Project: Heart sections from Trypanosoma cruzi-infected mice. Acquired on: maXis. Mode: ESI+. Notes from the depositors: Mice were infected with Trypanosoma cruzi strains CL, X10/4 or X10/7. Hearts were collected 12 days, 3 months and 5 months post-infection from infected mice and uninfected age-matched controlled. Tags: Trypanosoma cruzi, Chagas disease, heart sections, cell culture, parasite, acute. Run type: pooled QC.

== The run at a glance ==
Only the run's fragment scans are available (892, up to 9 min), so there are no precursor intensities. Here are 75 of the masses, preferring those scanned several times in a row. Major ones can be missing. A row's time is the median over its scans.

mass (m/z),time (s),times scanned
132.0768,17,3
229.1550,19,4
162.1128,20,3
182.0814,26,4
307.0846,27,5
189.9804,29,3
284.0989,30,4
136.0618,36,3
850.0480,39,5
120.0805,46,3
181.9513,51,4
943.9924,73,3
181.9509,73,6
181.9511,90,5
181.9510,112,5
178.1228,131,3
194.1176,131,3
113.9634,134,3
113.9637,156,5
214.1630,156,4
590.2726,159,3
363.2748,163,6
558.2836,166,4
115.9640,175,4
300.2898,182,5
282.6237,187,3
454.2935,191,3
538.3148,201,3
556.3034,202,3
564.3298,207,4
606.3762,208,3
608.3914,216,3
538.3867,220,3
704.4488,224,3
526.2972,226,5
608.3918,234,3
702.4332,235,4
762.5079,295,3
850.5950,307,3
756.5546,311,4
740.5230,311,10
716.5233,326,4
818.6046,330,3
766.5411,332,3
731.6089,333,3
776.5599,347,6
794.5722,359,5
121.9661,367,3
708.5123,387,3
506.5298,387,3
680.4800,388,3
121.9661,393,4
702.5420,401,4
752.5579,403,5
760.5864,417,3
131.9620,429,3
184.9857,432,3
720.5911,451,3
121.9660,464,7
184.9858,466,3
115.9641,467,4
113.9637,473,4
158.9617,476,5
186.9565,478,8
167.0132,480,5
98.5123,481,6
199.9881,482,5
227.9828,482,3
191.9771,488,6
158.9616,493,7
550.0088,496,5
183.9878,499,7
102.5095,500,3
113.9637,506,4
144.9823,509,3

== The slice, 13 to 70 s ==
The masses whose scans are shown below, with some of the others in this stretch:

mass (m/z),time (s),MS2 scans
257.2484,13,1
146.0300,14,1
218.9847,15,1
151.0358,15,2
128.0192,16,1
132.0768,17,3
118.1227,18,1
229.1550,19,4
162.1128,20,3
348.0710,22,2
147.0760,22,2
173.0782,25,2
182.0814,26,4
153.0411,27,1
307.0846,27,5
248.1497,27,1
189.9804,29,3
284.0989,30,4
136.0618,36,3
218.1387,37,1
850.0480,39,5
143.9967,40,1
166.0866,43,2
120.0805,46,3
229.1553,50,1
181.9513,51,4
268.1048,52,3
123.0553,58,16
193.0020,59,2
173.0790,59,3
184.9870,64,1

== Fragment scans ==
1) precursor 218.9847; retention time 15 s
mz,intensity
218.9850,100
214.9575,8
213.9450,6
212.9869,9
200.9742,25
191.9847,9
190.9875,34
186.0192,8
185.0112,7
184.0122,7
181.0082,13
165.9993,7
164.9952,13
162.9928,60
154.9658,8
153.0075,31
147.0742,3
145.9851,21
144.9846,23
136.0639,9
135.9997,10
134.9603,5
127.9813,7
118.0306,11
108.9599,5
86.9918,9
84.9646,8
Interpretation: Best ion formula, uncertain: C7H4N2NaO3S+. The call may need more than this one scan.

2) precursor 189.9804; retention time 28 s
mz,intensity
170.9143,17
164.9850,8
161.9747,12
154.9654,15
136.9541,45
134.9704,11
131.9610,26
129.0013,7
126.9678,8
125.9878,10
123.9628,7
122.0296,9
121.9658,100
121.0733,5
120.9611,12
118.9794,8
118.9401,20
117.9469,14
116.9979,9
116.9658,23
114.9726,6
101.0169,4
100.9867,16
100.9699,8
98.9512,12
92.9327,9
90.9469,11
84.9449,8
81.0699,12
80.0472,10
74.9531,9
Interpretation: Reads as inorganic or metal-containing ion. Confidence 0.65.

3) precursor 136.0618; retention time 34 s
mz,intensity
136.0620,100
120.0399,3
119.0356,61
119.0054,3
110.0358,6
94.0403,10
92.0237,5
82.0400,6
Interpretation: Best ion formula, uncertain: C5H6N5+. The call may need more than this one scan. Confidence 0.82.
Fragment ions: 82.0400 C3H4N3+ loss of C2H2N2; 92.0237 C4H2N3+ loss of CH4N2; 94.0403 C4H4N3+ loss of CH2N2; 119.0356 C5H3N4+ loss of NH3; 136.0620 C5H6N5+ precursor

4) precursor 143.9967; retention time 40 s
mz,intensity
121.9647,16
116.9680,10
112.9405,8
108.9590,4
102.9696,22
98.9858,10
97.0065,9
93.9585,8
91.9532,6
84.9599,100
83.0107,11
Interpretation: Reads as inorganic or metal-containing ion. Confidence 0.65.

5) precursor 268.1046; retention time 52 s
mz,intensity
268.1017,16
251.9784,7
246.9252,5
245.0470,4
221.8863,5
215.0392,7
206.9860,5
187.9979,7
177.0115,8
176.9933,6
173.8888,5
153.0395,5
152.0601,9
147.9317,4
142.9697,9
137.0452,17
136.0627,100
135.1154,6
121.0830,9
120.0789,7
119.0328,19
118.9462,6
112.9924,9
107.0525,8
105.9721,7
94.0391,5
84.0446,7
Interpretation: [M+H]+ of C10H13N5O4; a weak lead is Adenosine, Nc1ncnc2c1ncn2C1OC(CO)C(O)C1O or something close to it. Confidence 0.56.
Fragment ions: 84.0446 C4H6NO+ loss of C6H8N4O3; 94.0391 C4H4N3+ loss of C6H10N2O4; 136.0627 C5H6N5+ loss of C5H8O4; 137.0452 C5H5N4O+ loss of C5H9NO3; 268.1017 C10H14N5O4+ precursor
Candidates for C10H13N5O4 [M+H]+, with the chance of each: Adenosine, Nc1ncnc2c1ncn2C1OC(CO)C(O)C1O: 26%; 2-(6-aminopurin-9-yl)-5-methoxyoxolane-3,4-diol, COC1OC(n2cnc3c(N)ncnc32)C(O)C1O: 6%; something else: 68%

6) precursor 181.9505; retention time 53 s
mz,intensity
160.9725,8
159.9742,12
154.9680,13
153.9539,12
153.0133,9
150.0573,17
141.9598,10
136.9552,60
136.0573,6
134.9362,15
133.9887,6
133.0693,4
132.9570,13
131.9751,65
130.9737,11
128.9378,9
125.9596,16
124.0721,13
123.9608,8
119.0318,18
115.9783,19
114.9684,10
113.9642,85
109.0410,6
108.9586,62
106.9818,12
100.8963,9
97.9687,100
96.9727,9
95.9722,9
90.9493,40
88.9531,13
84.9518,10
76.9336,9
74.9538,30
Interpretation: Reads as inorganic or metal-containing ion. Confidence 0.65.

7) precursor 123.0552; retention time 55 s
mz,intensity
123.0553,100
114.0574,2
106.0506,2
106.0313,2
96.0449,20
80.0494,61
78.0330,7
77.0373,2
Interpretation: [M+H]+ of C6H6N2O, probably Nicotinamide, NC(=O)c1cccnc1. Confidence 0.89. Likely class: Pyridines and derivatives.
Fragment ions: 78.0330 C5H4N+ loss of CH3NO; 80.0494 C5H6N+ loss of HNCO; 96.0449 C5H6NO+ loss of HCN; 123.0553 C6H7N2O+ precursor
Candidates for C6H6N2O [M+H]+, with the chance of each: Nicotinamide, NC(=O)c1cccnc1: 89%; something else: 11%

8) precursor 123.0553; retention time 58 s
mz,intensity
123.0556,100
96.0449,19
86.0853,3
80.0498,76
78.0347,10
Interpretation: [M+H]+ of C6H6N2O, probably Nicotinamide, NC(=O)c1cccnc1. Confidence 0.89. Likely class: Pyridines and derivatives.
Fragment ions: 78.0347 C5H4N+ loss of CH3NO; 80.0498 C5H6N+ loss of HNCO; 96.0449 C5H6NO+ loss of HCN; 123.0556 C6H7N2O+ precursor
Candidates for C6H6N2O [M+H]+, with the chance of each: Nicotinamide, NC(=O)c1cccnc1: 89%; something else: 11%

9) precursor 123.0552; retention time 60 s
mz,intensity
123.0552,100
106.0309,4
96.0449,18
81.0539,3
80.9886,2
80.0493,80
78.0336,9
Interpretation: Best structure, with high confidence: Nicotinamide, NC(=O)c1cccnc1 (C6H6N2O, [M+H]+). Confidence 0.90.
Fragment ions: 78.0336 C5H4N+ loss of CH3NO; 80.0493 C5H6N+ loss of HNCO; 96.0449 C5H6NO+ loss of HCN; 123.0552 C6H7N2O+ precursor
Candidates for C6H6N2O [M+H]+, with the chance of each: Nicotinamide, NC(=O)c1cccnc1: 90%; something else: 10%

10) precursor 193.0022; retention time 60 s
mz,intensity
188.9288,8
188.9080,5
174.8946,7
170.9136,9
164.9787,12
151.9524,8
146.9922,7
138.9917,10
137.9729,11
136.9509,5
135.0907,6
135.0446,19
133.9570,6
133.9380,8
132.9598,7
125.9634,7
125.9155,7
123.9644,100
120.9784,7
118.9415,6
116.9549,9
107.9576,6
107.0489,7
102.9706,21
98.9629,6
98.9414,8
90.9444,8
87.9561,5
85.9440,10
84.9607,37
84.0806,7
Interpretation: Reads as inorganic or metal-containing ion. Confidence 0.65.

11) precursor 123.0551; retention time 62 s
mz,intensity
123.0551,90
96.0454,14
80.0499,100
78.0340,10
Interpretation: [M+H]+ of C6H6N2O, probably Nicotinamide, NC(=O)c1cccnc1. Confidence 0.90. Likely class: Pyridines and derivatives.
Fragment ions: 78.0340 C5H4N+ loss of CH3NO; 80.0499 C5H6N+ loss of HNCO; 123.0551 C6H7N2O+ precursor
Candidates for C6H6N2O [M+H]+, with the chance of each: Nicotinamide, NC(=O)c1cccnc1: 90%; something else: 10%

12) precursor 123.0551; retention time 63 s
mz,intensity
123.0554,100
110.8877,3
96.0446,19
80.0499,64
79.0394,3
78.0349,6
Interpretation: [M+H]+ of C6H6N2O, probably Nicotinamide, NC(=O)c1cccnc1. Confidence 0.89. Likely class: Pyridines and derivatives.
Fragment ions: 80.0499 C5H6N+ loss of HNCO; 96.0446 C5H6NO+ loss of HCN; 123.0554 C6H7N2O+ precursor
Candidates for C6H6N2O [M+H]+, with the chance of each: Nicotinamide, NC(=O)c1cccnc1: 89%; something else: 11%

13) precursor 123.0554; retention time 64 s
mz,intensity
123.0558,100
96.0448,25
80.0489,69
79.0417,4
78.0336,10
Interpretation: [M+H]+ of C6H6N2O, probably Nicotinamide, NC(=O)c1cccnc1. Confidence 0.90. Likely class: Pyridines and derivatives.
Fragment ions: 78.0336 C5H4N+ loss of CH3NO; 80.0489 C5H6N+ loss of HNCO; 96.0448 C5H6NO+ loss of HCN; 123.0558 C6H7N2O+ precursor
Candidates for C6H6N2O [M+H]+, with the chance of each: Nicotinamide, NC(=O)c1cccnc1: 90%; something else: 10%

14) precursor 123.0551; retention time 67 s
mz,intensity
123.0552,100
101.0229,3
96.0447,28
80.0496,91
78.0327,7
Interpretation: [M+H]+ of C6H6N2O, probably Nicotinamide, NC(=O)c1cccnc1. Confidence 0.90. Likely class: Pyridines and derivatives.
Fragment ions: 80.0496 C5H6N+ loss of HNCO; 96.0447 C5H6NO+ loss of HCN; 123.0552 C6H7N2O+ precursor
Candidates for C6H6N2O [M+H]+, with the chance of each: Nicotinamide, NC(=O)c1cccnc1: 90%; something else: 10%

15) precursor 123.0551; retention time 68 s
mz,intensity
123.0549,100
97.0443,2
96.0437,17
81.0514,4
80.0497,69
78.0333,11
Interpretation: Best structure, with high confidence: Nicotinamide, NC(=O)c1cccnc1 (C6H6N2O, [M+H]+). Confidence 0.90. Likely class: Pyridines and derivatives.
Fragment ions: 78.0333 C5H4N+ loss of CH3NO; 80.0497 C5H6N+ loss of HNCO; 96.0437 C5H6NO+ loss of HCN; 123.0549 C6H7N2O+ precursor
Candidates for C6H6N2O [M+H]+, with the chance of each: Nicotinamide, NC(=O)c1cccnc1: 90%; something else: 10%

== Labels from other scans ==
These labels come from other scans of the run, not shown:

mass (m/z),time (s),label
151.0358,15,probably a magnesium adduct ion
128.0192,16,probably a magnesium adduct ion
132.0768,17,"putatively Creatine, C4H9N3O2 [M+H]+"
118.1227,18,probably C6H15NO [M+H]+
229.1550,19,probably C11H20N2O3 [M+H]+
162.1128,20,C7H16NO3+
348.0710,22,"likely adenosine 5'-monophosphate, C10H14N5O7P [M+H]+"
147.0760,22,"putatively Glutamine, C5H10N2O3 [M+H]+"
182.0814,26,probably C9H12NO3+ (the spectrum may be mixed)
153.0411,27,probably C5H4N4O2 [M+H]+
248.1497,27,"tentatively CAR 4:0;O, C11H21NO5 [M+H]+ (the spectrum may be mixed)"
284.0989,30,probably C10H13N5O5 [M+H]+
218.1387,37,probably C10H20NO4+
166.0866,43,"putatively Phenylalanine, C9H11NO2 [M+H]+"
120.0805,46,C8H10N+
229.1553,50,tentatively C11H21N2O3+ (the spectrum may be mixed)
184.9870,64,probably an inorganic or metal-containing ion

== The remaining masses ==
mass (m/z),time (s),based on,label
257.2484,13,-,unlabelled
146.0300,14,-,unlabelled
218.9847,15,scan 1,tentatively C7H4N2NaO3S+
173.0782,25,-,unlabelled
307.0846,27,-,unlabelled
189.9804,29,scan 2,probably an inorganic or metal-containing ion
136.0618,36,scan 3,tentatively C5H6N5+
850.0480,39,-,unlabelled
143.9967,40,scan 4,probably an inorganic or metal-containing ion
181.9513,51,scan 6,probably an inorganic or metal-containing ion
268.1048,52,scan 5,"tentatively Adenosine or an isomer, C10H13N5O4 [M+H]+"
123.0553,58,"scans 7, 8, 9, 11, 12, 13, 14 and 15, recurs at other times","likely Nicotinamide, C6H6N2O [M+H]+ (perhaps background, or a peak's tail)"
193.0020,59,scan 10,probably an inorganic or metal-containing ion
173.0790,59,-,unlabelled